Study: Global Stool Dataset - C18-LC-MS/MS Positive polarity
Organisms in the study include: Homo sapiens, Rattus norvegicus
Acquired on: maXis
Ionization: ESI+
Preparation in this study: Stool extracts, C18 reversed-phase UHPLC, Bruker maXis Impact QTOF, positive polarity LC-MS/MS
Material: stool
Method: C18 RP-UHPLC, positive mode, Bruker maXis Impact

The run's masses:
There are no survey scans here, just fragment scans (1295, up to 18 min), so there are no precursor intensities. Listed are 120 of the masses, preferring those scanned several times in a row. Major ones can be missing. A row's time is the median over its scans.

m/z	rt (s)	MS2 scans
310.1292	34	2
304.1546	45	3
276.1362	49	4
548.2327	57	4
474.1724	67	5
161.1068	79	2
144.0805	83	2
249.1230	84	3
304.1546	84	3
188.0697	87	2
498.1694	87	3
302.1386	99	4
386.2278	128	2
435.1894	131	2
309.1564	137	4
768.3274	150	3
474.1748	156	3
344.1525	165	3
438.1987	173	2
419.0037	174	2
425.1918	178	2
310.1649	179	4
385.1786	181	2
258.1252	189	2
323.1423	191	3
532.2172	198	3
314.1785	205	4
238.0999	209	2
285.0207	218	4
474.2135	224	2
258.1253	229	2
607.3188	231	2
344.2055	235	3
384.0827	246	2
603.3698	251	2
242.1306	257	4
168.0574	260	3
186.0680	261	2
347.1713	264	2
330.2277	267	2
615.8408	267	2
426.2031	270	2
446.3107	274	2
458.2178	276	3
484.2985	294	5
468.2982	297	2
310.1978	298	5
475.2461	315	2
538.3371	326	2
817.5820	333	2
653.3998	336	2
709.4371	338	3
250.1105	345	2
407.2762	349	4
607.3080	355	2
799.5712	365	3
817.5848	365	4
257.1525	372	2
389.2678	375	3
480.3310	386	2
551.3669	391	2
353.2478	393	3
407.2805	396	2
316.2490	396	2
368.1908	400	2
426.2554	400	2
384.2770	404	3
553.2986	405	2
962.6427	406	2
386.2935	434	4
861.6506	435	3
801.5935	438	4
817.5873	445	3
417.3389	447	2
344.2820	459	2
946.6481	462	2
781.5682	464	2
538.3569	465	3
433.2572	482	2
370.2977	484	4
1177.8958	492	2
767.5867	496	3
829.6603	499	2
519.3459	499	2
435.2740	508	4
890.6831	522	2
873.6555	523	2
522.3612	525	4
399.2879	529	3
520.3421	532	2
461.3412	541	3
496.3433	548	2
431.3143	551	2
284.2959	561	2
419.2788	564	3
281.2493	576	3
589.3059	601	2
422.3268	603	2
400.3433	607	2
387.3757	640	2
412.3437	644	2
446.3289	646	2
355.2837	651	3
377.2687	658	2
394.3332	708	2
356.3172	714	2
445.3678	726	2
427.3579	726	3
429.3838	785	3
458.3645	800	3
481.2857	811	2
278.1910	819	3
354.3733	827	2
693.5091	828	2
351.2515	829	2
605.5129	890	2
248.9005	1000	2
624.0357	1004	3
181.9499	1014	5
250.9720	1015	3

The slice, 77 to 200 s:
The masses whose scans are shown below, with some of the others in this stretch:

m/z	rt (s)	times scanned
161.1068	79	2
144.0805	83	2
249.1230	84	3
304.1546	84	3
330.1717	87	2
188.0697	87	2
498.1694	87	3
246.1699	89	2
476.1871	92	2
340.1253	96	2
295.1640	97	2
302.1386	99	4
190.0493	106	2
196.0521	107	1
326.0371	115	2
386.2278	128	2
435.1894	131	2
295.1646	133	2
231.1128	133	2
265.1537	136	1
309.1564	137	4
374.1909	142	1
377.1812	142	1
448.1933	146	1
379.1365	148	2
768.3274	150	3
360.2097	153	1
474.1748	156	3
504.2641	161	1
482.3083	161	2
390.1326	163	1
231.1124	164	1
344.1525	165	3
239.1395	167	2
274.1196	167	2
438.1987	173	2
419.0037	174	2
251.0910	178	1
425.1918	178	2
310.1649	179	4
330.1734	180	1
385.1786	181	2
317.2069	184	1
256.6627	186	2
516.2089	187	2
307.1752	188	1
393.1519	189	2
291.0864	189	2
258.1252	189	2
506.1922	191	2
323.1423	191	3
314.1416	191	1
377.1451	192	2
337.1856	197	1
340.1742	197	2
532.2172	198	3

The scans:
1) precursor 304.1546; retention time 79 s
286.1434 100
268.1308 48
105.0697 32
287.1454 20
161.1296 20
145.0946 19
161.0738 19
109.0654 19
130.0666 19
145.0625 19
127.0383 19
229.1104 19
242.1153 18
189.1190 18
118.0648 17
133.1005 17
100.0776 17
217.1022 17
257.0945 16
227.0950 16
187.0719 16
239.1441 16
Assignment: Ion formula probably C17H22NO4+.
Peaks:
  105.0697 C8H9+
  109.0654 C7H9O+
  118.0648 C8H8N+
  127.0383 C6H7O3+
  130.0666 C9H8N+
  133.1005 C10H13+
  242.1153 C15H16NO2+ (loss of C2H6O2)
  268.1308 C17H18NO2+ (loss of 2 H2O)
  286.1434 C17H20NO3+ (loss of H2O)

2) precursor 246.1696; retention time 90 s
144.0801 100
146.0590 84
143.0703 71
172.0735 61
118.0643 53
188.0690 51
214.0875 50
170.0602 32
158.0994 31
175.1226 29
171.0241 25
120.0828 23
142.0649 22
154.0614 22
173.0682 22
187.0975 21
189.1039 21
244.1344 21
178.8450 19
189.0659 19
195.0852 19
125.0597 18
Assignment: Ion formula probably C12H24NO4+. This scan alone may not settle the call. Much of the strong signal is not assigned to this ion.

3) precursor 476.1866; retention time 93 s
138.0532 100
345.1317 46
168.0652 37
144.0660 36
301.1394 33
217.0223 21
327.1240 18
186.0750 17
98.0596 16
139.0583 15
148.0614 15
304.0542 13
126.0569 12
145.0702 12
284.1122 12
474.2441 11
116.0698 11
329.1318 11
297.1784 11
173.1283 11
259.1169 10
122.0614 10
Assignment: [M+H]+ of C19H29N3O11; a weak lead is (anNAM)-Ae, CC(=O)NC1C2OCC(O2)C(O)C1OC(C)C(=O)NC(C)C(=O)NC(CCC(=O)O)C(=O)O or something close to it.
Peaks:
  98.0596 C5H8NO+
  116.0698 C5H10NO2+
  122.0614 C7H8NO+
  138.0532 C7H8NO2+
  144.0660 C6H10NO3+
  148.0614 C5H10NO4+
  168.0652 C8H10NO3+
  173.1283 C8H17N2O2+
  186.0750 C8H12NO4+
  259.1169 C12H19O6+
  301.1394 C13H21N2O6+
Structure candidates, most likely first:
  (anNAM)-Ae, CC(=O)NC1C2OCC(O2)C(O)C1OC(C)C(=O)NC(C)C(=O)NC(CCC(=O)O)C(=O)O as [M+H]+ (0.24)
  CC(=O)NC1C(O)OC(CO)C(O)C1OC(C)C(=O)NC(C)C(=O)NC(CCC(=O)O)C(=O)O as [M+H-H2O]+ (0.19)
  not listed (0.57)

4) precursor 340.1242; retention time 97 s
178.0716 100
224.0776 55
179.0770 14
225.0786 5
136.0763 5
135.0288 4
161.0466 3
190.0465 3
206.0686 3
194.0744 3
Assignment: Tentatively CC(Nc1nc2c(ncn2C2CC(O)C(CO)O2)c(=O)[nH]1)C(=O)O (C13H17N5O6, [M+H]+).
Peaks:
  136.0763 C8H10NO+
  178.0716 C7H8N5O+
  224.0776 C8H10N5O3+
Structure candidates for C13H17N5O6 [M+H]+, most likely first:
  CC(Nc1nc2c(ncn2C2CC(O)C(CO)O2)c(=O)[nH]1)C(=O)O (0.67)
  CC(C(=O)O)n1c(N)nc2c(ncn2C2CC(O)C(CO)O2)c1=O (0.03)
  not listed (0.30)

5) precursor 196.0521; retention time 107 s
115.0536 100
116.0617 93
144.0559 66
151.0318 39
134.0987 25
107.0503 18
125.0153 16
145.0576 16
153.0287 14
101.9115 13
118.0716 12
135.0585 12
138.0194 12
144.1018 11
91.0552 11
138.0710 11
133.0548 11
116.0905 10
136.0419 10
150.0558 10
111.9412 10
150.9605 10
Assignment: Ion formula probably C10H11ClNO+.
Peaks:
  91.0552 C7H7+
  107.0503 C7H7O+ (loss of C3H4ClN)
  115.0536 C9H7+ (loss of CH4ClNO)
  125.0153 C7H6Cl+ (loss of C3H5NO)
  151.0318 C9H8Cl+ (loss of CH3NO)

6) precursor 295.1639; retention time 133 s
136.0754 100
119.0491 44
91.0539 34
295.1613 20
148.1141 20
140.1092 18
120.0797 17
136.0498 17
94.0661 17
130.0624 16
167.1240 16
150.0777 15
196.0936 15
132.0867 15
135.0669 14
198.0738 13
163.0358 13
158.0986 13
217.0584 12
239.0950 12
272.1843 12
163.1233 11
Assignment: [M+H]+ of C15H22N2O4; a weak lead is H-Tyr-Leu-OH, CC(C)CC(NC(=O)C(N)Cc1ccc(O)cc1)C(=O)O or something close to it. This scan alone may not settle the call.
Peaks:
  91.0539 C7H7+
  94.0661 C6H8N+
  119.0491 C8H7O+
  120.0797 C8H10N+
  135.0669 C5H11O4+
  136.0754 C8H10NO+
  150.0777 C5H12NO4+
  163.1233 C10H15N2+
  198.0738 C9H12NO4+ (loss of C6H11N)

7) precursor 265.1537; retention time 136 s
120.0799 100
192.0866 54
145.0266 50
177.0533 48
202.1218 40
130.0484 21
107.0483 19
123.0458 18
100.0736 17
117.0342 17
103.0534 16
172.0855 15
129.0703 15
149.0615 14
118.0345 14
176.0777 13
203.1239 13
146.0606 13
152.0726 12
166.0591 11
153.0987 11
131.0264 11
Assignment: C14H21N2O3+; most likely C14H20N2O3 as [M+H]+. No structure assigned. This scan alone may not settle the call.
Peaks:
  103.0534 C8H7+
  107.0483 C7H7O+
  117.0342 C8H5O+
  120.0799 C8H10N+
  123.0458 C7H7O2+
  129.0703 C10H9+
  130.0484 C5H8NO3+
  145.0266 C9H5O2+
  146.0606 C9H8NO+
  149.0615 C9H9O2+
  177.0533 C10H9O3+ (loss of C4H12N2)
  202.1218 C13H16NO+ (loss of CH5NO2)

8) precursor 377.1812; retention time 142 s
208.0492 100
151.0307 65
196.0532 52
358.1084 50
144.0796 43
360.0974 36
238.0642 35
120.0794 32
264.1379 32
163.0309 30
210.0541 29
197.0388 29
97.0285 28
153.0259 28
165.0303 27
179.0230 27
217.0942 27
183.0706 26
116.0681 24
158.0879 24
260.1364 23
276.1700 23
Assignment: Ion formula probably C18H25N4O5+. This scan alone may not settle the call.
Peaks:
  97.0285 C5H5O2+
  120.0794 C8H10N+
  144.0796 C10H10N+
  165.0303 C7H5N2O3+
  217.0942 C7H13N4O4+
  276.1700 C15H22N3O2+
Structure candidates for C18H24N4O5 [M+H]+, most likely first:
  CC(NC(=O)C(Cc1c[nH]c2ccccc12)NC(=O)C(N)C(C)O)C(=O)O (0.22)
  not listed (0.78)

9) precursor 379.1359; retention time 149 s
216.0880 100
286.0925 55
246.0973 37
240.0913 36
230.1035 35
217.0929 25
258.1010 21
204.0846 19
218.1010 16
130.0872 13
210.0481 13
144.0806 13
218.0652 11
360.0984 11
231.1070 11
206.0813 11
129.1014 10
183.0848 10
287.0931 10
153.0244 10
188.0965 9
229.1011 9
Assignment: C15H19N6O6+; most likely C15H18N6O6 as [M+H]+. No structure assigned. This scan alone may not settle the call.
Peaks:
  129.1014 C6H13N2O+
  130.0872 C6H12NO2+
  144.0806 C10H10N+
  206.0813 C11H12NO3+
  240.0913 C5H14N5O6+
  258.1010 C12H12N5O2+
  286.0925 C13H12N5O3+ (loss of C2H7NO3)
Structure candidates for C15H18N6O6 [M+H]+, most likely first:
  COC(=O)NC(C(=O)O)C(O)Cc1c(C)nc2n(C)c3nc[nH]c3c(=O)n12 (in silico) (0.16)
  not listed (0.84)

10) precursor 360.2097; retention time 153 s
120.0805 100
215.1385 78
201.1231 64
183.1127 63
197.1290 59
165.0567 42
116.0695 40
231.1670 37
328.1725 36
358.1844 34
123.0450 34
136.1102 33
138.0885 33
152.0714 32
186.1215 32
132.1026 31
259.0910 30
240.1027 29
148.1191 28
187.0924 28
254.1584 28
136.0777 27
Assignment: Ion formula probably C16H30N3O6+. This scan alone may not settle the call.
Peaks:
  116.0695 C5H10NO2+
  120.0805 C8H10N+
  123.0450 C7H7O2+
  132.1026 C6H14NO2+
  136.1102 C9H14N+
  138.0885 C3H12N3O3+
  152.0714 C8H10NO2+
  183.1127 C9H15N2O2+
  186.1215 C8H16N3O2+
  197.1290 C10H17N2O2+
  201.1231 C9H17N2O3+
  215.1385 C10H19N2O3+
  254.1584 C10H24NO6+
  259.0910 C10H15N2O6+
Structure candidates for C16H29N3O6 [M+H]+, most likely first:
  Leu-Glu-Val, CC(C)CC(N)C(=O)NC(CCC(=O)O)C(=O)NC(C(=O)O)C(C)C (0.10)
  Val-Glu-Ile, CCC(C)C(NC(=O)C(CCC(=O)O)NC(=O)C(N)C(C)C)C(=O)O (0.06)
  Glu-Val-Leu, CC(C)CC(NC(=O)C(NC(=O)C(N)CCC(=O)O)C(C)C)C(=O)O (0.05)
  Ile-Glu-Val, CCC(C)C(N)C(=O)NC(CCC(=O)O)C(=O)NC(C(=O)O)C(C)C (0.05)
  not listed (0.74)

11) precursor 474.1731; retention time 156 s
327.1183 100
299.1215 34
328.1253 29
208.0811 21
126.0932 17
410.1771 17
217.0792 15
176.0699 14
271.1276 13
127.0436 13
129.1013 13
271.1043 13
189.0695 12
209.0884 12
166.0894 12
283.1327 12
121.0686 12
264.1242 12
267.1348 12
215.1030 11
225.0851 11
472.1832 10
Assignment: Tentatively Folinic acid, Nc1nc(=O)c2c([nH]1)NCC(CNc1ccc(C(=O)NC(CCC(=O)O)C(=O)O)cc1)N2C=O (C20H23N7O7, [M+H]+).
Peaks:
  126.0932 C7H12NO+
  129.1013 C6H13N2O+
  189.0695 C15H9+
  209.0884 C5H13N4O5+
  271.1043 C10H15N4O5+
Structure candidates for C20H23N7O7 [M+H]+, most likely first:
  Folinic acid, Nc1nc(=O)c2c([nH]1)NCC(CNc1ccc(C(=O)NC(CCC(=O)O)C(=O)O)cc1)N2C=O (0.54)
  10-Formyltetrahydrofolate, Nc1nc2c(c(=O)[nH]1)NC(CN(C=O)c1ccc(C(=O)NC(CCC(=O)O)C(=O)O)cc1)CN2 (0.15)
  CN1C(=O)c2nc(N)nc(=O)n2CC1CNc1ccc(C(=O)NC(CCC(=O)O)C(=O)O)cc1 (0.12)
  Nc1nc(O)c2c(n1)NC(CNc1ccc(C(=O)NC(CCC(=O)O)C(=O)O)cc1)CN2C=O (0.08)
  not listed (0.11)

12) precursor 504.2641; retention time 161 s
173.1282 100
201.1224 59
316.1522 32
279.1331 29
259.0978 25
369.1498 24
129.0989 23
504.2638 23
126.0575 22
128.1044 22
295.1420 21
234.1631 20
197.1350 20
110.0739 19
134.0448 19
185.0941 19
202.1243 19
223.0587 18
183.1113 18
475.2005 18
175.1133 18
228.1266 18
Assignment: Ion formula probably C21H38N5O9+. This scan alone may not settle the call.
Peaks:
  173.1282 C8H17N2O2+
  175.1133 C12H15O+
  201.1224 C9H17N2O3+
  228.1266 C12H14N5+
  504.2638 C21H38N5O9+ (precursor)

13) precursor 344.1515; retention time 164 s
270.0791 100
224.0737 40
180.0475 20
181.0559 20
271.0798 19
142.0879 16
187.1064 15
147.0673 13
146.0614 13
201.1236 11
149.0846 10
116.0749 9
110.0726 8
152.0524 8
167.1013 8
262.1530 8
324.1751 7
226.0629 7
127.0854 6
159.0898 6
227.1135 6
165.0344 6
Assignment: Ion formula probably C19H22NO5+. This scan alone may not settle the call.
Peaks:
  142.0879 C7H12NO2+
  146.0614 C9H8NO+
  270.0791 C15H12NO4+ (loss of C4H10O)

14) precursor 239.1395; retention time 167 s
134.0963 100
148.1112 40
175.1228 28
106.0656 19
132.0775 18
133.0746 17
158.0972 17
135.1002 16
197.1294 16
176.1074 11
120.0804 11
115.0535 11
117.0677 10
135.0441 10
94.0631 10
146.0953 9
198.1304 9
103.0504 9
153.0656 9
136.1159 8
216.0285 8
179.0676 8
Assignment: Ion formula probably C12H19N2O3+. This scan alone may not settle the call.
Peaks:
  103.0504 C3H7N2O2+
  106.0656 C7H8N+
  115.0535 C9H7+
  117.0677 C4H9N2O2+
  120.0804 C8H10N+
  133.0746 C8H9N2+
  134.0963 C9H12N+
  135.0441 C8H7O2+
  146.0953 C10H12N+ (loss of C2H7NO3)
  148.1112 C10H14N+ (loss of C2H5NO3)
  153.0656 C7H9N2O2+ (loss of C5H10O)
  158.0972 C11H12N+
  175.1228 C11H15N2+ (loss of CH2O2 + H2O)
  176.1074 C11H14NO+ (loss of CH5NO2)
  197.1294 C10H17N2O2+ (loss of C2H2O)

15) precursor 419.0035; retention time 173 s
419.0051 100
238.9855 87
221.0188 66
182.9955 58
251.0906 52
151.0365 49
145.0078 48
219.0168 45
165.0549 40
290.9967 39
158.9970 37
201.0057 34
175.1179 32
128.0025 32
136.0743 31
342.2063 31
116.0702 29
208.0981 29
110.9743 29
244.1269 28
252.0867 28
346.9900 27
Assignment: [M+Na]+ of C12H19Cl3O8; probably Sucralose, OCC1OC(OC2(CCl)OC(CCl)C(O)C2O)C(O)C(O)C1Cl or a near isomer. This scan alone may not settle the call.
Peaks:
  151.0365 C6H8NaO3+
  165.0549 C9H9O3+
  290.9967 C9H14Cl3O4+
  419.0051 C12H19Cl3NaO8+ (precursor)
Structure candidates for C12H19Cl3O8 [M+Na]+, most likely first:
  Sucralose, OCC1OC(OC2(CCl)OC(CCl)C(O)C2O)C(O)C(O)C1Cl (0.28)
  OCC1(OC2OC(CCl)C(Cl)C(O)C2O)OC(CCl)C(O)C1O (0.06)
  OC1C(CCl)OC(OC2(CCl)OC(CCl)C(O)C2O)C(O)C1O (0.04)
  not listed (0.62)

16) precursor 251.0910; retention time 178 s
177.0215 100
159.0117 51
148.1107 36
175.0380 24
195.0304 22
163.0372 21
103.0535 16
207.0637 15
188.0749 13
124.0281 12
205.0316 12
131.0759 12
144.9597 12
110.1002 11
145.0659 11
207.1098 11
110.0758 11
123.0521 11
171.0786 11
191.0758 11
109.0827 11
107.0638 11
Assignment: Ion formula probably C13H15O5+. This scan alone may not settle the call. Much of the strong signal is not assigned to this ion.

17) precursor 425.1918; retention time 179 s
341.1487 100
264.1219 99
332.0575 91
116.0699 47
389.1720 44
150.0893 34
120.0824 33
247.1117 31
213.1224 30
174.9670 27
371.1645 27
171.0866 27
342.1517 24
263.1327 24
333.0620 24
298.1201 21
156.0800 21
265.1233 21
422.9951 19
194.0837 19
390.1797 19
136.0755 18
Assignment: C20H29N2O8+; most likely C20H28N2O8 as [M+H]+. No structure assigned. This scan alone may not settle the call.
Peaks:
  116.0699 C5H10NO2+
  120.0824 C8H10N+
  136.0755 C8H10NO+
  156.0800 C11H10N+
  213.1224 C10H17N2O3+
  247.1117 C18H15O+
  264.1219 C14H18NO4+
  341.1487 C19H21N2O4+
  371.1645 C20H23N2O5+ (loss of 3 H2O)
  389.1720 C20H25N2O6+ (loss of 2 H2O)
Structure candidates for C20H28N2O8 [M+H]+, most likely first:
  O=C(CNC(Cc1ccccc1)C(=O)N1CCCC1C(=O)O)C(O)C(O)C(O)CO (in silico) (0.16)
  O=C(O)C1CCCN1C(=O)C(Cc1ccccc1)NCC1(O)OC(CO)C(O)C1O (in silico) (0.03)
  not listed (0.81)

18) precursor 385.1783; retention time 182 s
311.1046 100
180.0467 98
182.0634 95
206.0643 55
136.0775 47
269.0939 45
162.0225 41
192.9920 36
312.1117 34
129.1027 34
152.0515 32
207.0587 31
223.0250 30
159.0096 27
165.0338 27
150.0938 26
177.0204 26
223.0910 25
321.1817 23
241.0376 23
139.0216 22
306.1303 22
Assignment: Ion formula probably C21H25N2O5+. This scan alone may not settle the call.
Peaks:
  129.1027 C6H13N2O+
  136.0775 C8H10NO+
  306.1303 C16H20NO5+ (loss of C5H5N)
  311.1046 C17H15N2O4+ (loss of C4H10O)

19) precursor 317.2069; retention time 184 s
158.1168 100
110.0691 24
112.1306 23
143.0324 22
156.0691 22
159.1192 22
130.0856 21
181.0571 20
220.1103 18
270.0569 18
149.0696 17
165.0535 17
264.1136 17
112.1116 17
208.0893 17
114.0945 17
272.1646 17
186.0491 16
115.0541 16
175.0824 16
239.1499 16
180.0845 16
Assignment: C15H29N2O5+; most likely C15H28N2O5 as [M+H]+. No structure assigned. This scan alone may not settle the call.
Peaks:
  112.1116 C7H14N+
  115.0541 C9H7+
  130.0856 C6H12NO2+
  143.0324 C6H7O4+
  149.0696 C8H9N2O+
  158.1168 C8H16NO2+
  165.0535 C9H9O3+
  180.0845 C6H14NO5+

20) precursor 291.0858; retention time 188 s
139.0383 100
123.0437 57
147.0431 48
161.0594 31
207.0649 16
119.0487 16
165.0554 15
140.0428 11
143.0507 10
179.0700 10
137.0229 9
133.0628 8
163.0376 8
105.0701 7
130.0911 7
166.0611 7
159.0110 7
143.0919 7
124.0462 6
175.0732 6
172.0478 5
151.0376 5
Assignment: [M+H]+ of C15H14O6, probably epicatechin, Oc1cc(O)c2c(c1)OC(c1ccc(O)c(O)c1)C(O)C2. Class: Flavonoids.
Peaks:
  105.0701 C8H9+
  119.0487 C8H7O+
  123.0437 C7H7O2+
  137.0229 C7H5O3+
  139.0383 C7H7O3+
  143.0507 C10H7O+
  147.0431 C9H7O2+
  151.0376 C8H7O3+
  161.0594 C10H9O2+
  163.0376 C9H7O3+
  165.0554 C9H9O3+
  179.0700 C10H11O3+
  207.0649 C11H11O4+ (loss of C4H4O2)
Structure candidates for C15H14O6 [M+H]+, most likely first:
  epicatechin, Oc1cc(O)c2c(c1)OC(c1ccc(O)c(O)c1)C(O)C2 (0.79)
  not listed (0.21)

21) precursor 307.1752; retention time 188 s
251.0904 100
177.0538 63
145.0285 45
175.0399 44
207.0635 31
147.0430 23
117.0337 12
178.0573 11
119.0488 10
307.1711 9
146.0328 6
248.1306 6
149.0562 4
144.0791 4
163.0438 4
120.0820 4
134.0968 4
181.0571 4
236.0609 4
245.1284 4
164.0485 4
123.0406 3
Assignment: Composition C15H23N4O3+; not identified further.
Peaks:
  117.0337 C8H5O+
  119.0488 C8H7O+
  144.0791 C10H10N+
  145.0285 C9H5O2+
  147.0430 C9H7O2+
  175.0399 C10H7O3+
  177.0538 C10H9O3+
  248.1306 C14H18NO3+ (loss of CH5N3)

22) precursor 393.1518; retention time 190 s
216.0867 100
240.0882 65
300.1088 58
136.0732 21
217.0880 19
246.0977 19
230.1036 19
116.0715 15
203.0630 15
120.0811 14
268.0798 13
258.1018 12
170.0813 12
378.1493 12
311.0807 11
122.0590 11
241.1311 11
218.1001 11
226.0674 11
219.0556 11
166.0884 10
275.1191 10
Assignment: Ion formula probably C16H21N6O6+. This scan alone may not settle the call.
Peaks:
  116.0715 C5H10NO2+
  120.0811 C8H10N+
  122.0590 C7H8NO+
  170.0813 C8H12NO3+
  300.1088 C14H14N5O3+ (loss of C2H7NO3)
  311.0807 C15H11N4O4+
Structure candidates for C16H20N6O6 [M+H]+, most likely first:
  COC(=O)NC(C(=O)OC)C(O)Cc1c(C)nc2n(C)c3nc[nH]c3c(=O)n12 (0.25)
  not listed (0.75)

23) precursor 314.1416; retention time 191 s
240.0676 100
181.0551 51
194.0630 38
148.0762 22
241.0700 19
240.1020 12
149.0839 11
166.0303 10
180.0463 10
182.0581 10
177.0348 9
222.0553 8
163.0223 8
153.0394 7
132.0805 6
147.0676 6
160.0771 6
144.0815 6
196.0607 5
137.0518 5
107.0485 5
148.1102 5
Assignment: C15H24NO4S+; most likely C15H23NO4S as [M+H]+. No structure assigned.
Peaks:
  107.0485 C7H7O+
  132.0805 C9H10N+
  144.0815 C10H10N+
  148.0762 C9H10NO+
  163.0223 C9H7OS+
  180.0463 C9H10NOS+
  194.0630 C10H12NOS+
  196.0607 C9H10NO4+
  240.0676 C11H14NO3S+ (loss of C4H10O)

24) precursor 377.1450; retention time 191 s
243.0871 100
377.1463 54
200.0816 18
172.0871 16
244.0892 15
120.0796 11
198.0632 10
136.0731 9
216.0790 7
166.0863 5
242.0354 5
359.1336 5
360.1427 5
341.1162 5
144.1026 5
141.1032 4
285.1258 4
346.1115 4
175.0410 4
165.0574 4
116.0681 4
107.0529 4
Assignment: Tentatively Riboflavin, Cc1cc2nc3c(=O)[nH]c(=O)nc-3n(CC(O)C(O)C(O)CO)c2cc1C (C17H20N4O6, [M+H]+).
Peaks:
  120.0796 C8H10N+
  141.1032 C7H13N2O+
  144.1026 C7H14NO2+
  166.0863 C9H12NO2+
  172.0871 C10H10N3+
  200.0816 C11H10N3O+
  285.1258 C16H17N2O3+ (loss of CH4N2O3)
  359.1336 C17H19N4O5+ (loss of H2O)
  377.1463 C17H21N4O6+ (precursor)
Structure candidates for C17H20N4O6 [M+H]+, most likely first:
  Riboflavin, Cc1cc2nc3c(=O)[nH]c(=O)nc-3n(CC(O)C(O)C(O)CO)c2cc1C (0.67)
  Cc1cc2nc(-c3nnco3)c(=O)n(CC(O)C(O)C(O)CO)c2cc1C (0.09)
  Cc1cc2nc3[nH]c(=O)n(CC(O)C(O)C(O)CO)c(=O)c3nc2cc1C (0.06)
  Cc1cccc2c1nc1c(=O)n(C)c(=O)nc-1n2CC(O)C(O)C(O)CO (0.05)
  not listed (0.13)

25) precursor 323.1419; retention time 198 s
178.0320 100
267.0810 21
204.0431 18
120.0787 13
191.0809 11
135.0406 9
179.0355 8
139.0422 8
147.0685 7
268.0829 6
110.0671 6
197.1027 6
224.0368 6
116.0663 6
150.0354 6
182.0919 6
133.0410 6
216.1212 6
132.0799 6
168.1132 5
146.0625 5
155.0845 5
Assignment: Ion formula probably C16H23N2O3S+. This scan alone may not settle the call.
Peaks:
  132.0799 C9H10N+
  133.0410 C7H5N2O+
  139.0422 C4H11O3S+
  146.0625 C6H12NOS+
  155.0845 C12H11+
  178.0320 C9H8NOS+
  191.0809 C10H11N2O2+
  224.0368 C10H10NO3S+ (loss of C6H13N)
  267.0810 C12H15N2O3S+ (loss of C4H8)

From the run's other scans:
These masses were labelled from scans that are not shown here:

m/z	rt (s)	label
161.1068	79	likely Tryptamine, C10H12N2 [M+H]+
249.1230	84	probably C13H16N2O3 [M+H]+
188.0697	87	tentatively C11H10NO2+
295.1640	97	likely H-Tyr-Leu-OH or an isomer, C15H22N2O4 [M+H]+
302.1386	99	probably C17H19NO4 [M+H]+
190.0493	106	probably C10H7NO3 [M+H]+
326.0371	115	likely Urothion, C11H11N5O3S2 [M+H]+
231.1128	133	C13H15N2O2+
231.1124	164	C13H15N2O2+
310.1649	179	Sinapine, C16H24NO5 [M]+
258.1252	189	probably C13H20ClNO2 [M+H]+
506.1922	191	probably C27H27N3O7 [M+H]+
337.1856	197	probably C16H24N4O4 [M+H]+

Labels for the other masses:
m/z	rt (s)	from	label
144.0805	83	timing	probably [M+H-NH3]+ of the molecule that gives 161.1068 (likely Tryptamine)
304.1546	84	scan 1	tentatively C17H22NO4+
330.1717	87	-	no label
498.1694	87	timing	probably [M+Na]+ of the molecule that gives 476.1871 (tentatively (anNAM)-Ae or an isomer)
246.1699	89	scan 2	tentatively C12H24NO4+ (the spectrum may be mixed)
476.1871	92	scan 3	tentatively (anNAM)-Ae or an isomer, C19H29N3O11 [M+H]+
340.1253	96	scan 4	tentatively CC(Nc1nc2c(ncn2C2CC(O)C(CO)O2)c(=O)[nH]1)C(=O)O, C13H17N5O6 [M+H]+
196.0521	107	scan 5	tentatively C10H11ClNO+
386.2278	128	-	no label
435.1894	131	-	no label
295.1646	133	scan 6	tentatively H-Tyr-Leu-OH or an isomer, C15H22N2O4 [M+H]+
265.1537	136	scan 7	probably C14H20N2O3 [M+H]+
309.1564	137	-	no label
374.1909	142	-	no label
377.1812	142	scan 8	tentatively C18H25N4O5+
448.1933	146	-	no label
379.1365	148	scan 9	probably C15H18N6O6 [M+H]+
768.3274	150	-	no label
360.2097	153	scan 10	tentatively C16H30N3O6+
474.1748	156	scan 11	tentatively Folinic acid, C20H23N7O7 [M+H]+
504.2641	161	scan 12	tentatively C21H38N5O9+
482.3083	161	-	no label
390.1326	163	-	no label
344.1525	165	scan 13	tentatively C19H22NO5+
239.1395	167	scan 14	tentatively C12H19N2O3+
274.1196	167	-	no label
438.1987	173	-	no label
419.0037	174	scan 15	likely Sucralose or an isomer, C12H19Cl3O8 [M+Na]+
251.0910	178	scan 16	tentatively C13H15O5+ (the spectrum may be mixed)
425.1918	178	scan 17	probably C20H28N2O8 [M+H]+
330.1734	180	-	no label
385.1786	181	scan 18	tentatively C21H25N2O5+
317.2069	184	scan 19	probably C15H28N2O5 [M+H]+
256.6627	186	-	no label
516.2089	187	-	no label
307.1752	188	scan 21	C15H23N4O3+
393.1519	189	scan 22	tentatively C16H21N6O6+
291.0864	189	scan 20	likely epicatechin, C15H14O6 [M+H]+
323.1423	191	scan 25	tentatively C16H23N2O3S+
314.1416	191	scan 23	probably C15H23NO4S [M+H]+
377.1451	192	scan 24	tentatively Riboflavin, C17H20N4O6 [M+H]+
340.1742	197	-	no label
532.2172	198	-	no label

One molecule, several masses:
- At 79 s, 2 masses probably come from one molecule, likely Tryptamine (C10H12N2): 161.1068 [M+H]+ and 144.0805 [M+H-NH3]+.
- At 92 s, 2 masses probably come from one molecule, tentatively (anNAM)-Ae or an isomer (C19H29N3O11): 476.1871 [M+H]+ and 498.1694 [M+Na]+.